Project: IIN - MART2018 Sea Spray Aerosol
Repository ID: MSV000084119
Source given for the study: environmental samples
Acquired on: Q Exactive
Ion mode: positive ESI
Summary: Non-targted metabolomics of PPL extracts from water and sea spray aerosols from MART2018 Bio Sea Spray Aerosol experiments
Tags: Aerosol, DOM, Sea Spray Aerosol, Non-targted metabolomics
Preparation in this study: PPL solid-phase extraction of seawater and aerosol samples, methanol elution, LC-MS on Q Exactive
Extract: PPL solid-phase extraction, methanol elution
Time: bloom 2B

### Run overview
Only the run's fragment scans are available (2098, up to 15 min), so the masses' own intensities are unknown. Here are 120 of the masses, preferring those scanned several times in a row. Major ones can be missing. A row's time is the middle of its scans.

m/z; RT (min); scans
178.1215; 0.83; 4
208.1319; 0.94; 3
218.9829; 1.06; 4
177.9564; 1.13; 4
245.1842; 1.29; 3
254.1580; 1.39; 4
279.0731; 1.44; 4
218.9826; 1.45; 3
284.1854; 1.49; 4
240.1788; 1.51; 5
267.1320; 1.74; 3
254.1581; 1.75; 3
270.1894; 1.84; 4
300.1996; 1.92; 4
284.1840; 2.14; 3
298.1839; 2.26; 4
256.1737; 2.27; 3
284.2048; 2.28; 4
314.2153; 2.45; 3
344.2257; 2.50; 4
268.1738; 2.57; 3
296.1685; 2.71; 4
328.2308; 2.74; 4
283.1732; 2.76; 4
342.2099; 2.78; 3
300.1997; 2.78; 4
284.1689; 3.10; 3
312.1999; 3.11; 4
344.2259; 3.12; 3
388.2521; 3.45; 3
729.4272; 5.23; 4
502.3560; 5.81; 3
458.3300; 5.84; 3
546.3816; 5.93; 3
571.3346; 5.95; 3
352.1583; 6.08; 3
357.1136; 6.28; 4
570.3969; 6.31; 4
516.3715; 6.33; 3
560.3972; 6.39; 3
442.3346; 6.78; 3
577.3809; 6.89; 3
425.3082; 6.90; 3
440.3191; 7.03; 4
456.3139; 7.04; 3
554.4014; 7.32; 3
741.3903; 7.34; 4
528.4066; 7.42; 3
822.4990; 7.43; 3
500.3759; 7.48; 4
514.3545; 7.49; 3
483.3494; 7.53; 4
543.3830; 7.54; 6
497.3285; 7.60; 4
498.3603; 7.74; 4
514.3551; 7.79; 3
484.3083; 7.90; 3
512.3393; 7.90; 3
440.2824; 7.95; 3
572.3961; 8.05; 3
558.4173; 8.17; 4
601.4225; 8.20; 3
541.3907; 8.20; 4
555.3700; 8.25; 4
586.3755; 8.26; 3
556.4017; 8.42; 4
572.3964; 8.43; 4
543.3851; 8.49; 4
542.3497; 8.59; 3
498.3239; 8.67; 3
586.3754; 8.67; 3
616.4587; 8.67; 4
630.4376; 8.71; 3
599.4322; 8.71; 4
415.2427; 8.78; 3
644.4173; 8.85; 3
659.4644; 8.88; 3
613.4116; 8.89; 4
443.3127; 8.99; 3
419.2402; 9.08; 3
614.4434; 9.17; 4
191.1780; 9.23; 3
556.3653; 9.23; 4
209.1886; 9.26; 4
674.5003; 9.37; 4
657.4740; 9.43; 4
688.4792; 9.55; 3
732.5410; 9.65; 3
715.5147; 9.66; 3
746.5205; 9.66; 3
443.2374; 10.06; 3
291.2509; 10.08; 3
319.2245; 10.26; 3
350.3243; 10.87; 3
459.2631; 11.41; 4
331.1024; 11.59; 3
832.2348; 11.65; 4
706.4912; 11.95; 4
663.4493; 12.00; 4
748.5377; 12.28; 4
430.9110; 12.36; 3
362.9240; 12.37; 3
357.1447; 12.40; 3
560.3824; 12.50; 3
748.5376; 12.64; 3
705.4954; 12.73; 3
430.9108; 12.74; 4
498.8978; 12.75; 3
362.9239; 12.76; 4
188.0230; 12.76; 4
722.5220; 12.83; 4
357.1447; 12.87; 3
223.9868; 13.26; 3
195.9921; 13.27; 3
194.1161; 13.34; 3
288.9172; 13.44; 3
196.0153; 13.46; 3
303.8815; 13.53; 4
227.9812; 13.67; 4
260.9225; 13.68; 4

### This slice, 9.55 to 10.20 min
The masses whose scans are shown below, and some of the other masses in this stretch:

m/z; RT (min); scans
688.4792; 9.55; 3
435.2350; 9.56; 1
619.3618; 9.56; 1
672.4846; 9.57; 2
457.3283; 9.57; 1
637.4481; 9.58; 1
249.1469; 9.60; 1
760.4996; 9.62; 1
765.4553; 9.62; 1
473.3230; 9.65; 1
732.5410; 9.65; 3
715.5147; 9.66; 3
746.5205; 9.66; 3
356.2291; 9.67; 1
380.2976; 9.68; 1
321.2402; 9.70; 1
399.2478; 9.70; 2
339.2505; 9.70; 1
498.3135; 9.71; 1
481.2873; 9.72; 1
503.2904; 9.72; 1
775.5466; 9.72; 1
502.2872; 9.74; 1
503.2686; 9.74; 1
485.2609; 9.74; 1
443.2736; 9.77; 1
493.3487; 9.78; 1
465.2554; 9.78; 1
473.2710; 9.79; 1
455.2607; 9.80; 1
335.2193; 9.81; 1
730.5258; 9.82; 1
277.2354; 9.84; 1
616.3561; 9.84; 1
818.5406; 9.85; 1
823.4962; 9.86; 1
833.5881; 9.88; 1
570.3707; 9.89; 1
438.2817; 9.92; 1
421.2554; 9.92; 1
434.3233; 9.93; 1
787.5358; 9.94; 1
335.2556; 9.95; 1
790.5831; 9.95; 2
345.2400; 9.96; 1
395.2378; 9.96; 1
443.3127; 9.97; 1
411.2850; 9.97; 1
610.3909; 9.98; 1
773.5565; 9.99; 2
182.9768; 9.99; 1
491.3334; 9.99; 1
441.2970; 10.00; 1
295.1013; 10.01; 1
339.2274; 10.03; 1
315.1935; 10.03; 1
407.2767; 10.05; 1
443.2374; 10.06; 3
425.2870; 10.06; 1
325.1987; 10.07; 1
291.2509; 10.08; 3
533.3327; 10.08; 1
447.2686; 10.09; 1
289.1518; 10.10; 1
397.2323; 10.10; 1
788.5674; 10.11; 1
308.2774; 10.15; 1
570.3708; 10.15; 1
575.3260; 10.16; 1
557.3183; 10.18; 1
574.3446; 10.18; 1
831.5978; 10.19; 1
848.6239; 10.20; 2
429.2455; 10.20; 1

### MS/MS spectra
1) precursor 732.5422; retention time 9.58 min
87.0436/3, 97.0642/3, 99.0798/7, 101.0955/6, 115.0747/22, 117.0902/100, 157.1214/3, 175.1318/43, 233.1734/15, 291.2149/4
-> Tentatively PPG (12), CC(O)COC(C)COC(C)COC(C)COC(C)COC(C)COC(C)COC(C)COC(C)COC(C)COC(C)COC(C)CO (C36H74O13, [M+NH4]+). (p = 0.68). Likely class: Organooxygen compounds.
Ranked candidates for C36H74O13 [M+NH4]+:
PPG (12), CC(O)COC(C)COC(C)COC(C)COC(C)COC(C)COC(C)COC(C)COC(C)COC(C)COC(C)COC(C)CO: 0.68
OCCCOCCCOCCCOCCCOCCCOCCCOCCCOCCCOCCCOCCCOCCCOCCCO: 0.05
not listed: 0.27
Assigned peaks:
233.1734 = C12H25O4+
175.1318 = C9H19O3+
117.0902 = C6H13O2+
115.0747 = C6H11O2+
101.0955 = C6H13O+
99.0798 = C6H11O+

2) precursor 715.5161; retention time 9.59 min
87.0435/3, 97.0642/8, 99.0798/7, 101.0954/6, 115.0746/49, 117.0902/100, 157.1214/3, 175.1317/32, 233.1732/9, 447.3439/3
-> Elutes with scan 1, and together they fit one molecule, C36H74O13, as [M+NH4]+ there and [M+H]+ here. Tentatively PPG (12), CC(O)COC(C)COC(C)COC(C)COC(C)COC(C)COC(C)COC(C)COC(C)COC(C)COC(C)COC(C)CO (C36H74O13, [M+H]+). (p = 0.69).
Ranked candidates for C36H74O13 [M+H]+:
PPG (12), CC(O)COC(C)COC(C)COC(C)COC(C)COC(C)COC(C)COC(C)COC(C)COC(C)COC(C)COC(C)CO: 0.69
not listed: 0.31
Assigned peaks:
233.1732 = C12H25O4+
175.1317 = C9H19O3+
117.0902 = C6H13O2+
115.0746 = C6H11O2+
101.0954 = C6H13O+
99.0798 = C6H11O+
97.0642 = C6H9O+

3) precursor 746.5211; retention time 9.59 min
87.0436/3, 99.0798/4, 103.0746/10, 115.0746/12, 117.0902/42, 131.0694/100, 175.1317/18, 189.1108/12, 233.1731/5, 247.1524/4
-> Ion C36H76NO14+, likely [M+NH4]+ of C36H72O14; structure open. (p = 0.74).
Ranked candidates for C36H72O14 [M+NH4]+:
CC(O)COC(C)COC(C)COC(C)COC(C)COC(C)COC(C)COC(C)COC(C)COC(C)COC(C)COC(C)C(=O)O (in silico): 0.10
CC(O)COC(C)COC(C)COC(C)COC(C)COC(C)COC(C)COC(C)COC(C)COC(C)COC(C)COCCC(=O)O: 0.05
not listed: 0.85
Assigned peaks:
233.1731 = C12H25O4+
189.1108 = C9H17O4+
175.1317 = C9H19O3+
131.0694 = C6H11O3+
117.0902 = C6H13O2+
115.0746 = C6H11O2+
103.0746 = C5H11O2+

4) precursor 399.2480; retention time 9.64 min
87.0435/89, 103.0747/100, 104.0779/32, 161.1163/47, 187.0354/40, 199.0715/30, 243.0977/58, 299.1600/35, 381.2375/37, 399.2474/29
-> Tentatively Tri(butoxyethyl)phosphate, CCCCOCCOP(=O)(OCCOCCCC)OCCOCCCC (C18H39O7P, [M+H]+). A better scan would help confirm this. (p = 0.61).
Ranked candidates for C18H39O7P [M+H]+:
Tri(butoxyethyl)phosphate, CCCCOCCOP(=O)(OCCOCCCC)OCCOCCCC: 0.61
not listed: 0.39
Assigned peaks:
399.2474 = C18H40O7P+ (precursor)
381.2375 = C18H38O6P+ loss of H2O
299.1600 = C12H28O6P+ loss of C6H12O
243.0977 = C8H20O6P+ loss of C10H20O
199.0715 = C6H16O5P+
187.0354 = C4H12O6P+
161.1163 = C8H17O3+
103.0747 = C5H11O2+
87.0435 = C4H7O2+

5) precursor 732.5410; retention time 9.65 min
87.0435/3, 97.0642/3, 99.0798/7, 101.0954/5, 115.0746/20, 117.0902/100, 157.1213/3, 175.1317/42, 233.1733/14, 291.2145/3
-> Likely PPG (12), CC(O)COC(C)COC(C)COC(C)COC(C)COC(C)COC(C)COC(C)COC(C)COC(C)COC(C)COC(C)CO (C36H74O13, [M+NH4]+). (p = 0.89).
Ranked candidates for C36H74O13 [M+NH4]+:
PPG (12), CC(O)COC(C)COC(C)COC(C)COC(C)COC(C)COC(C)COC(C)COC(C)COC(C)COC(C)COC(C)CO: 0.89
not listed: 0.11
Assigned peaks:
233.1733 = C12H25O4+
175.1317 = C9H19O3+
117.0902 = C6H13O2+
115.0746 = C6H11O2+
101.0954 = C6H13O+
99.0798 = C6H11O+

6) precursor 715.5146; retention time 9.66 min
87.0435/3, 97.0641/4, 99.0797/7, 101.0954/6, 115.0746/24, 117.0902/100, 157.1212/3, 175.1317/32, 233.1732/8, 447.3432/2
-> Appears at about the same time as scan 5, and the two masses fit one molecule, C36H74O13, as [M+NH4]+ there and [M+H]+ here. Tentatively PPG (12), CC(O)COC(C)COC(C)COC(C)COC(C)COC(C)COC(C)COC(C)COC(C)COC(C)COC(C)COC(C)CO (C36H74O13, [M+H]+). (p = 0.69).
Ranked candidates for C36H74O13 [M+H]+:
PPG (12), CC(O)COC(C)COC(C)COC(C)COC(C)COC(C)COC(C)COC(C)COC(C)COC(C)COC(C)COC(C)CO: 0.69
not listed: 0.31
Assigned peaks:
233.1732 = C12H25O4+
175.1317 = C9H19O3+
117.0902 = C6H13O2+
115.0746 = C6H11O2+
101.0954 = C6H13O+
99.0797 = C6H11O+
97.0641 = C6H9O+

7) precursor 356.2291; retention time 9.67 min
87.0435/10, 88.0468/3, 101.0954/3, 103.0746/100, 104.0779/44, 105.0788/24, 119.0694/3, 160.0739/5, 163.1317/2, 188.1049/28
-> Low-mass fragments fit 103.0746 C5H11O2+, 87.0435 C4H7O2+.

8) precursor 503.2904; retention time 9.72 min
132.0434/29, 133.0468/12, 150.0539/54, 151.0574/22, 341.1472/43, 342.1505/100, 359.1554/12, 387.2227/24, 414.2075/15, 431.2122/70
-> Unassigned.

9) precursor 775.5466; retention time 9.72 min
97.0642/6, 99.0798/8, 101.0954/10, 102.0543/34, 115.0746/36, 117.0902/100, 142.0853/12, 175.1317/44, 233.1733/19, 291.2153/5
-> Low-mass fragments fit 142.0853 C7H12NO2+, 117.0902 C6H13O2+, 115.0746 C6H11O2+, 102.0543 C4H8NO2+, 101.0954 C6H13O+, 99.0798 C6H11O+, 97.0642 C6H9O+.

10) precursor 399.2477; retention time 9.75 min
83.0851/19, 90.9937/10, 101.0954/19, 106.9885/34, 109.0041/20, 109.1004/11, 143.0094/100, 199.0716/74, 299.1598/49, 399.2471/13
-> Likely Tri(butoxyethyl)phosphate, CCCCOCCOP(=O)(OCCOCCCC)OCCOCCCC (C18H39O7P, [M+H]+). (p = 0.78).
Ranked candidates for C18H39O7P [M+H]+:
Tri(butoxyethyl)phosphate, CCCCOCCOP(=O)(OCCOCCCC)OCCOCCCC: 0.78
tris[2-(2-methylpropoxy)ethyl] phosphate, CC(C)COCCOP(=O)(OCCOCC(C)C)OCCOCC(C)C: 0.03
not listed: 0.19
Assigned peaks:
399.2471 = C18H40O7P+ (precursor)
299.1598 = C12H28O6P+ (piece *OP(=O)(OCCOCCCC)OCCOCCCC)
199.0716 = C6H16O5P+
143.0094 = C2H8O5P+
109.1004 = C8H13+
109.0041 = C2H6O3P+
106.9885 = C2H4O3P+
101.0954 = C6H13O+ (piece *CCOCCCC)
83.0851 = C6H11+

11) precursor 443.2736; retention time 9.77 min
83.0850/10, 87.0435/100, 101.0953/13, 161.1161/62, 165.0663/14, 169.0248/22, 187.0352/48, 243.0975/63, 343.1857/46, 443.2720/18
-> Tentative formulas, best first: C20H44O8P+, score 0.15. Low-mass fragments fit 161.1161 C8H17O3+, 101.0953 C6H13O+, 87.0435 C4H7O2+, 83.0850 C6H11+.

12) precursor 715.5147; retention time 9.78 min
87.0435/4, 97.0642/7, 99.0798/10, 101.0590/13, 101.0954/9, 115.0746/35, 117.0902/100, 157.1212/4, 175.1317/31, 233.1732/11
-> Comes out with scan 5, and the two masses fit one molecule, C36H74O13, as [M+NH4]+ there and [M+H]+ here. Tentatively PPG (12), CC(O)COC(C)COC(C)COC(C)COC(C)COC(C)COC(C)COC(C)COC(C)COC(C)COC(C)COC(C)CO (C36H74O13, [M+H]+). (p = 0.68).
Ranked candidates for C36H74O13 [M+H]+:
PPG (12), CC(O)COC(C)COC(C)COC(C)COC(C)COC(C)COC(C)COC(C)COC(C)COC(C)COC(C)COC(C)CO: 0.68
not listed: 0.32
Assigned peaks:
233.1732 = C12H25O4+
175.1317 = C9H19O3+
117.0902 = C6H13O2+
115.0746 = C6H11O2+
101.0954 = C6H13O+
101.0590 = C5H9O2+
99.0798 = C6H11O+
97.0642 = C6H9O+
87.0435 = C4H7O2+

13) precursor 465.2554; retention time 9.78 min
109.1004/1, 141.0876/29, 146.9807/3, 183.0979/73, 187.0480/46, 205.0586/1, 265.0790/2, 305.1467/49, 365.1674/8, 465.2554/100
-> Tentative formulas, best first: C20H43NaO8P+, score 0.49.

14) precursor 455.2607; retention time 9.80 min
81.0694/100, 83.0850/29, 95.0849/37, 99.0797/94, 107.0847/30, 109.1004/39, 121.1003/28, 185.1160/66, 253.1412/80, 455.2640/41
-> Ion formula probably C24H39O8+. This ion alone may not settle the call. (p = 0.89).
Assigned peaks:
455.2640 = C24H39O8+ (precursor)
253.1412 = C14H21O4+
185.1160 = C10H17O3+
121.1003 = C9H13+
109.1004 = C8H13+
107.0847 = C8H11+
99.0797 = C6H11O+
95.0849 = C7H11+
83.0850 = C6H11+
81.0694 = C6H9+

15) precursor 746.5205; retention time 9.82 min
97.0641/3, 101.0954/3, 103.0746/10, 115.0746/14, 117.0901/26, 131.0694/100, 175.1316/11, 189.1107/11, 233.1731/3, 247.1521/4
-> Ion C36H76NO14+, likely [M+NH4]+ of C36H72O14; structure open. (p = 0.74).
Ranked candidates for C36H72O14 [M+NH4]+:
CC(O)COC(C)COC(C)COC(C)COC(C)COC(C)COC(C)COC(C)COC(C)COC(C)COC(C)COC(C)C(=O)O (in silico): 0.10
CC(O)COC(C)COC(C)COC(C)COC(C)COC(C)COC(C)COC(C)COC(C)COC(C)COC(C)COCCC(=O)O: 0.05
not listed: 0.85
Assigned peaks:
189.1107 = C9H17O4+
175.1316 = C9H19O3+
131.0694 = C6H11O3+
117.0901 = C6H13O2+
115.0746 = C6H11O2+
103.0746 = C5H11O2+

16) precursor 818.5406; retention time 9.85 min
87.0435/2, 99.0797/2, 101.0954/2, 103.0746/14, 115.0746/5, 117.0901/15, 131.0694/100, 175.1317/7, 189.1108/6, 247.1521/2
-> Ion formula probably C39H80NO16+. (p = 0.65).
Assigned peaks:
189.1108 = C9H17O4+
175.1317 = C9H19O3+
131.0694 = C6H11O3+
117.0901 = C6H13O2+
115.0746 = C6H11O2+
103.0746 = C5H11O2+

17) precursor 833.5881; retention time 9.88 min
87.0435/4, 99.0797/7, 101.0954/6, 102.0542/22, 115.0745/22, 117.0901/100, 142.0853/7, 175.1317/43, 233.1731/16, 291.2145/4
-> Low-mass fragments fit 142.0853 C7H12NO2+, 117.0901 C6H13O2+, 115.0745 C6H11O2+, 102.0542 C4H8NO2+, 101.0954 C6H13O+, 99.0797 C6H11O+.

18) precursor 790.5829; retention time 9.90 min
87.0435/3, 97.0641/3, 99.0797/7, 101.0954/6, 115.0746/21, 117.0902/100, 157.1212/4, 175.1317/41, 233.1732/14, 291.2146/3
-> Likely CC(O)COC(C)COC(C)COC(C)COC(C)COC(C)COC(C)COC(C)COC(C)COC(C)COC(C)COC(C)COC(C)CO (C39H80O14, [M+NH4]+). (p = 0.76). Likely class: Organooxygen compounds.
Ranked candidates for C39H80O14 [M+NH4]+:
CC(O)COC(C)COC(C)COC(C)COC(C)COC(C)COC(C)COC(C)COC(C)COC(C)COC(C)COC(C)COC(C)CO: 0.76
not listed: 0.24
Assigned peaks:
233.1732 = C12H25O4+
175.1317 = C9H19O3+
117.0902 = C6H13O2+
115.0746 = C6H11O2+
101.0954 = C6H13O+
99.0797 = C6H11O+

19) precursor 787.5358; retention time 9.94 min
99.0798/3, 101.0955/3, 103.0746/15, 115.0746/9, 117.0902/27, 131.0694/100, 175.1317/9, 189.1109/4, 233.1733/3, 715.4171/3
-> Ion formula probably C39H79O15+. This ion alone may not settle the call. (p = 0.75).
Assigned peaks:
175.1317 = C9H19O3+
131.0694 = C6H11O3+
117.0902 = C6H13O2+
115.0746 = C6H11O2+
103.0746 = C5H11O2+

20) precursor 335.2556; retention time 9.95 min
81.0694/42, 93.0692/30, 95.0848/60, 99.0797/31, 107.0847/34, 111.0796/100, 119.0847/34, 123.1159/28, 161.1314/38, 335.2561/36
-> Ion formula C21H35O3+; adduct and structure open. May be an in-source fragment. (p = 1.00).
Assigned peaks:
335.2561 = C21H35O3+ (precursor)
161.1314 = C12H17+ loss of C9H18O3
123.1159 = C9H15+
119.0847 = C9H11+
111.0796 = C7H11O+
107.0847 = C8H11+
99.0797 = C6H11O+
95.0848 = C7H11+
93.0692 = C7H9+
81.0694 = C6H9+

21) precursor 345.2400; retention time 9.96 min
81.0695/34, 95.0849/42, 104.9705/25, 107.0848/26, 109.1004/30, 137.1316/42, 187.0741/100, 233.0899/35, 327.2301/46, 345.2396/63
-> Ion formula C22H33O3+; adduct and structure open. (p = 0.99).
Assigned peaks:
345.2396 = C22H33O3+ (precursor)
327.2301 = C22H31O2+ loss of H2O
187.0741 = C12H11O2+ loss of C10H22O
137.1316 = C10H17+
109.1004 = C8H13+
107.0848 = C8H11+
95.0849 = C7H11+
81.0695 = C6H9+

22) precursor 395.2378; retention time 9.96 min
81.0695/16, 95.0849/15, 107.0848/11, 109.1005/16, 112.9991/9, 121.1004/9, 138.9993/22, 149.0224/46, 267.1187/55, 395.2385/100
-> Ion C20H36NaO6+, likely [M+Na]+ of C20H36O6; structure open. (p = 0.99).
Ranked candidates for C20H36O6 [M+Na]+:
bis(8-hydroxyoctyl) (Z)-but-2-enedioate, O=C(C=CC(=O)OCCCCCCCCO)OCCCCCCCCO: 0.11
not listed: 0.89
Assigned peaks:
395.2385 = C20H36NaO6+ (precursor)
267.1187 = C12H20NaO5+ loss of C8H16O
149.0224 = C8H5O3+
138.9993 = C4H4NaO4+
121.1004 = C9H13+
109.1005 = C8H13+
107.0848 = C8H11+
95.0849 = C7H11+
81.0695 = C6H9+

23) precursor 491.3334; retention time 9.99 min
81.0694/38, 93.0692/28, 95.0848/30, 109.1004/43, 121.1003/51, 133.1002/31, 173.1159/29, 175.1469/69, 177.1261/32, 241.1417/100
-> Ion formula C29H47O6+; adduct and structure open. (p = 0.99).
Assigned peaks:
241.1417 = C13H21O4+
177.1261 = C12H17O+
175.1469 = C13H19+
173.1159 = C9H17O3+
133.1002 = C10H13+
121.1003 = C9H13+
109.1004 = C8H13+
95.0848 = C7H11+
93.0692 = C7H9+
81.0694 = C6H9+

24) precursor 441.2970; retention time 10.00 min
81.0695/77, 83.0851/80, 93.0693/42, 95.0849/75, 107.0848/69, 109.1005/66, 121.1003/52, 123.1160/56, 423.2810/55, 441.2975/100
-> Ion formula C28H41O4+; adduct and structure open. (p = 0.94).
Assigned peaks:
441.2975 = C28H41O4+ (precursor)
123.1160 = C9H15+
121.1003 = C9H13+
109.1005 = C8H13+
107.0848 = C8H11+
95.0849 = C7H11+
93.0693 = C7H9+
83.0851 = C6H11+
81.0695 = C6H9+

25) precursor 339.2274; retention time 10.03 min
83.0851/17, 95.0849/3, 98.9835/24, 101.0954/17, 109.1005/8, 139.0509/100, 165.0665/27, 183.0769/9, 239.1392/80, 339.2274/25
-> Tentative formulas, best first: C16H36O5P+, score 0.15; C21H32NaO2+, score 0.08. Low-mass fragments fit 109.1005 C8H13+, 101.0954 C6H13O+, 83.0851 C6H11+.

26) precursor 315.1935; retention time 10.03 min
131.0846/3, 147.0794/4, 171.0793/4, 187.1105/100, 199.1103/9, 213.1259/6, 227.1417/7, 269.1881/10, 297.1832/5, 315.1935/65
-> C20H26O3, seen as [M+H]+. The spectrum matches 1,4a-dimethyl-9-oxo-7-propan-2-yl-3,4,10,10a-tetrahydro-2H-phenanthrene-1-carboxylic acid, CC(C)c1ccc2c(c1)C(=O)CC1C(C)(C(=O)O)CCCC21C (MSI level 2).
Assigned peaks:
315.1935 = C20H27O3+ (precursor)
269.1881 = C19H25O+ loss of CH2O2
227.1417 = C16H19O+ loss of C4H8O2
213.1259 = C15H17O+ loss of C5H10O2
199.1103 = C14H15O+ loss of C6H12O2
187.1105 = C13H15O+ loss of C7H12O2
171.0793 = C12H11O+ loss of C8H16O2
147.0794 = C10H11O+ loss of C10H16O2
131.0846 = C10H11+ loss of C10H16O3

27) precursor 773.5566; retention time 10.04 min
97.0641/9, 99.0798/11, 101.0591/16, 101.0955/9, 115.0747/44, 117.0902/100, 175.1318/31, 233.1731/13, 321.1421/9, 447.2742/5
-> Comes out with scan 18, and the two masses fit one molecule, C39H80O14, as [M+NH4]+ there and [M+H]+ here. Tentatively CC(O)COC(C)COC(C)COC(C)COC(C)COC(C)COC(C)COC(C)COC(C)COC(C)COC(C)COC(C)COC(C)CO (C39H80O14, [M+H]+). (p = 0.62). Likely class: Organooxygen compounds.
Ranked candidates for C39H80O14 [M+H]+:
CC(O)COC(C)COC(C)COC(C)COC(C)COC(C)COC(C)COC(C)COC(C)COC(C)COC(C)COC(C)COC(C)CO: 0.62
not listed: 0.38
Assigned peaks:
233.1731 = C12H25O4+
175.1318 = C9H19O3+
117.0902 = C6H13O2+
115.0747 = C6H11O2+
101.0955 = C6H13O+
101.0591 = C5H9O2+
99.0798 = C6H11O+
97.0641 = C6H9O+

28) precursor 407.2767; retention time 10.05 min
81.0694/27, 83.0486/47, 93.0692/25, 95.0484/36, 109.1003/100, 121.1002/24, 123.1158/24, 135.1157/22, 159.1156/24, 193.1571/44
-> Ion formula C24H39O5+; adduct and structure open. (p = 1.00).
Assigned peaks:
193.1571 = C13H21O+
159.1156 = C12H15+
135.1157 = C10H15+
123.1158 = C9H15+
121.1002 = C9H13+
109.1003 = C8H13+
95.0484 = C6H7O+
93.0692 = C7H9+
83.0486 = C5H7O+
81.0694 = C6H9+

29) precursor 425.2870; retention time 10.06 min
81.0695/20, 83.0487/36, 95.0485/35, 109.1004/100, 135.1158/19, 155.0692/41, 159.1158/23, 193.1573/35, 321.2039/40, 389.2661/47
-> Ion formula C24H41O6+; adduct and structure open. (p = 1.00).
Assigned peaks:
389.2661 = C24H37O4+ loss of 2 H2O
321.2039 = C19H29O4+ loss of C5H12O2
193.1573 = C13H21O+
159.1158 = C12H15+
155.0692 = C8H11O3+
135.1158 = C10H15+
109.1004 = C8H13+
95.0485 = C6H7O+
83.0487 = C5H7O+
81.0695 = C6H9+

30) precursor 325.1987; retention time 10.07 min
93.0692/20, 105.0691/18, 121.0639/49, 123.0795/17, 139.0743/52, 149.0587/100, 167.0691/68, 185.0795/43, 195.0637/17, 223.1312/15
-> Ion formula C18H29O5+; adduct and structure open. (p = 0.98).
Assigned peaks:
223.1312 = C13H19O3+ loss of C5H10O2
195.0637 = C10H11O4+ loss of C8H18O
185.0795 = C9H13O4+ loss of C9H16O
167.0691 = C9H11O3+ loss of C9H18O2
149.0587 = C9H9O2+ loss of C9H20O3
139.0743 = C8H11O2+ loss of C10H18O3
123.0795 = C8H11O+
121.0639 = C8H9O+
105.0691 = C8H9+
93.0692 = C7H9+

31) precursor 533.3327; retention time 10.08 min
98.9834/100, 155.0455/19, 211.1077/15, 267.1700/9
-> Ion formula C24H55O8P2+; adduct and structure open. (p = 0.99).
Assigned peaks:
267.1700 = C12H28O4P+
211.1077 = C8H20O4P+
155.0455 = C4H12O4P+
98.9834 = H4O4P+

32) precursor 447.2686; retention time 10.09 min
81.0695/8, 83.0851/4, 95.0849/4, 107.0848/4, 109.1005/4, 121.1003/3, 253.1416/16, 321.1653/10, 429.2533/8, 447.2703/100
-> Ion C24H40NaO6+, likely [M+Na]+ of C24H40O6; structure open. (p = 0.95).
Assigned peaks:
447.2703 = C24H40NaO6+ (precursor)
321.1653 = C16H26NaO5+ loss of C8H14O
253.1416 = C14H21O4+ loss of C10H19NaO2
121.1003 = C9H13+
109.1005 = C8H13+
107.0848 = C8H11+
95.0849 = C7H11+
83.0851 = C6H11+
81.0695 = C6H9+

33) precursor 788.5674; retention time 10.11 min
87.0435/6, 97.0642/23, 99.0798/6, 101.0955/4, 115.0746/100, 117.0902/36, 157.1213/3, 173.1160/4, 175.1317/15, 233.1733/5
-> Ion formula probably C39H82NO14+. (p = 0.65).
Ranked candidates for C39H78O14 [M+NH4]+:
CC(O)COC(C)COC(C)COC(C)COC(C)COC(C)COC(C)COC(C)COC(C)COC(C)COC(C)COC(C)COCC1CO1 (in silico): 0.16
not listed: 0.84
Assigned peaks:
233.1733 = C12H25O4+
175.1317 = C9H19O3+
173.1160 = C9H17O3+
117.0902 = C6H13O2+
115.0746 = C6H11O2+
101.0955 = C6H13O+
99.0798 = C6H11O+
97.0642 = C6H9O+
87.0435 = C4H7O2+

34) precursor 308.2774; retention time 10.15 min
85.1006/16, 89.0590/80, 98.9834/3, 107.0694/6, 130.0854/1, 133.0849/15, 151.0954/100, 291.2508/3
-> Tentatively 2-[2-(2-decoxyethoxy)ethoxy]ethanol, CCCCCCCCCCOCCOCCOCCO or a related isomer (C16H34O4, [M+NH4]+). (p = 0.56).
Assigned peaks:
151.0954 = C6H15O4+ loss of C10H23N
107.0694 = C4H11O3+
85.1006 = C6H13+

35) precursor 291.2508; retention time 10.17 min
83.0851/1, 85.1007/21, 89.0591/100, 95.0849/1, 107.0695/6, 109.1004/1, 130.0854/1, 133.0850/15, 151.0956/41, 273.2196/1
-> Elutes with scan 34, and together they fit one molecule, C16H34O4, as [M+NH4]+ there and [M+H]+ here. The ion is then C16H35O4+.
Assigned peaks:
151.0956 = C6H15O4+ loss of C10H20
107.0695 = C4H11O3+ loss of C12H24O
85.1007 = C6H13+

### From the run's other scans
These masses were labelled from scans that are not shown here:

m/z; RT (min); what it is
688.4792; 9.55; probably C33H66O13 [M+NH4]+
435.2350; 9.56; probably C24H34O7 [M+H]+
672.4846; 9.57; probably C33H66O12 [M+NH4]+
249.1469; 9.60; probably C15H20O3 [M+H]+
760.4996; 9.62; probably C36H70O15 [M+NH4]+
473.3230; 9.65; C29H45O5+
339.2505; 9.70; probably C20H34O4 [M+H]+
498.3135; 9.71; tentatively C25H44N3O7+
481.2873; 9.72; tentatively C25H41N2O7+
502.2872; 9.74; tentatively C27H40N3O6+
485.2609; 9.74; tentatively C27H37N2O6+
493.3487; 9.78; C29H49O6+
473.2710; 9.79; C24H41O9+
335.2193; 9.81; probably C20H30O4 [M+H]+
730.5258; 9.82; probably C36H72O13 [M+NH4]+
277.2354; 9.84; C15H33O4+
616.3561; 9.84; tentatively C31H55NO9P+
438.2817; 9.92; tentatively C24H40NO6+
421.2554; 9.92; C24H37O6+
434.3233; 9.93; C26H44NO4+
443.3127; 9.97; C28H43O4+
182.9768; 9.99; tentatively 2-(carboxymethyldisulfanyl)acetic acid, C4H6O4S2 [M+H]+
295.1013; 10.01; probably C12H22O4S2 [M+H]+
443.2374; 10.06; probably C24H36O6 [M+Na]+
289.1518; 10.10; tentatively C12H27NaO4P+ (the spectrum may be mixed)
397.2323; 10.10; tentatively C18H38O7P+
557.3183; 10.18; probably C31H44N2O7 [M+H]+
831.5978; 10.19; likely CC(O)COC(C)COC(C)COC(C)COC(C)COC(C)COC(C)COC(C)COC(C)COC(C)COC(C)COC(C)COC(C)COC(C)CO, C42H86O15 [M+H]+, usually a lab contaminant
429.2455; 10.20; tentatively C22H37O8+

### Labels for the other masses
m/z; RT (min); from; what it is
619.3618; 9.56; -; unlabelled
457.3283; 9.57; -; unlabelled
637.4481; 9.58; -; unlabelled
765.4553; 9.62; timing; probably [M+Na]+ of the molecule that gives 760.4996 (C36H70O15)
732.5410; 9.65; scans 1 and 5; likely PPG (12), C36H74O13 [M+NH4]+, usually a lab contaminant
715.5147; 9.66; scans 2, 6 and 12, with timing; probably [M+H]+ of the molecule that gives 732.5410 (likely PPG (12)), usually a lab contaminant
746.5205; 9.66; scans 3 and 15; probably C36H72O14 [M+NH4]+
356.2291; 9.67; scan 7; unlabelled
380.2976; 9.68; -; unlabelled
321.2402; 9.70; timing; probably [M+H-H2O]+ of the molecule that gives 339.2505 (C20H34O4)
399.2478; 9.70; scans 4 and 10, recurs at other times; likely Tri(butoxyethyl)phosphate, C18H39O7P [M+H]+, usually a lab contaminant (perhaps background, or a peak's tail)
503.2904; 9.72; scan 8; unlabelled
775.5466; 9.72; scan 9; unlabelled
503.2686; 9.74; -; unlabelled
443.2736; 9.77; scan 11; unlabelled
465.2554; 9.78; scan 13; unlabelled
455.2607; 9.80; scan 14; tentatively C24H39O8+
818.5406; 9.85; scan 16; tentatively C39H80NO16+
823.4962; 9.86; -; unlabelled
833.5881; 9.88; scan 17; unlabelled
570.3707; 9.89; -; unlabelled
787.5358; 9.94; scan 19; tentatively C39H79O15+
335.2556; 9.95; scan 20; C21H35O3+
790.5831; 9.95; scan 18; likely CC(O)COC(C)COC(C)COC(C)COC(C)COC(C)COC(C)COC(C)COC(C)COC(C)COC(C)COC(C)COC(C)CO, C39H80O14 [M+NH4]+, usually a lab contaminant
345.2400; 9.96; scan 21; C22H33O3+
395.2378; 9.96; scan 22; probably C20H36O6 [M+Na]+
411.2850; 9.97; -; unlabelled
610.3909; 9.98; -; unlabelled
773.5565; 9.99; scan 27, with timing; probably [M+H]+ of the molecule that gives 790.5831 (C39H80O14), usually a lab contaminant
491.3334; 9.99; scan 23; C29H47O6+
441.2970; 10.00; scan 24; C28H41O4+
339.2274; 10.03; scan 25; unlabelled
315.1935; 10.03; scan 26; putatively 1,4a-dimethyl-9-oxo-7-propan-2-yl-3,4,10,10a-tetrahydro-2H-phenanthrene-1-carboxylic acid, C20H26O3 [M+H]+
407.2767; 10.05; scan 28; C24H39O5+
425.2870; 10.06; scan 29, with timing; probably [M+H]+ of the molecule that gives 447.2686 (C24H40O6)
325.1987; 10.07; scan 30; C18H29O5+
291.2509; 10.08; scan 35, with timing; probably [M+H]+ of the molecule that gives 308.2774 (tentatively 2-[2-(2-decoxyethoxy)ethoxy]ethanol or an isomer), usually a lab contaminant
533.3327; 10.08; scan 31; C24H55O8P2+
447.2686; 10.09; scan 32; probably C24H40O6 [M+Na]+
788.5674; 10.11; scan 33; tentatively C39H82NO14+
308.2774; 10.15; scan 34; tentatively 2-[2-(2-decoxyethoxy)ethoxy]ethanol or an isomer, C16H34O4 [M+NH4]+, usually a lab contaminant
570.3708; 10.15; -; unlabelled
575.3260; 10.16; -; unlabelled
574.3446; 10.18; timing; probably [M+NH4]+ of the molecule that gives 557.3183 (C31H44N2O7)
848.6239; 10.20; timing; probably [M+NH4]+ of the molecule that gives 831.5978 (C42H86O15), usually a lab contaminant

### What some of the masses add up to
- At 9.62 min, 2 masses probably come from one molecule, C36H70O15: 760.4996 [M+NH4]+ and 765.4553 [M+Na]+.
- At 9.65 min, 2 masses probably come from one molecule, likely PPG (12) (C36H74O13), usually a lab contaminant: 732.5410 [M+NH4]+ and 715.5147 [M+H]+.
- At 9.70 min, 2 masses probably come from one molecule, C20H34O4: 339.2505 [M+H]+ and 321.2402 [M+H-H2O]+.
- At 9.95 min, 2 masses probably come from one molecule, likely CC(O)COC(C)COC(C)COC(C)COC(C)COC(C)COC(C)COC(C)COC(C)COC(C)COC(C)COC(C)COC(C)CO (C39H80O14), usually a lab contaminant: 790.5831 [M+NH4]+ and 773.5565 [M+H]+.
- At 10.09 min, 2 masses probably come from one molecule, C24H40O6: 447.2686 [M+Na]+ and 425.2870 [M+H]+.
- At 10.15 min, 2 masses probably come from one molecule, tentatively 2-[2-(2-decoxyethoxy)ethoxy]ethanol or an isomer (C16H34O4), usually a lab contaminant: 308.2774 [M+NH4]+ and 291.2509 [M+H]+.
- At 10.18 min, 2 masses probably come from one molecule, C31H44N2O7: 557.3183 [M+H]+ and 574.3446 [M+NH4]+.
- At 10.19 min, 2 masses probably come from one molecule, likely CC(O)COC(C)COC(C)COC(C)COC(C)COC(C)COC(C)COC(C)COC(C)COC(C)COC(C)COC(C)COC(C)COC(C)CO (C42H86O15), usually a lab contaminant: 831.5978 [M+H]+ and 848.6239 [M+NH4]+.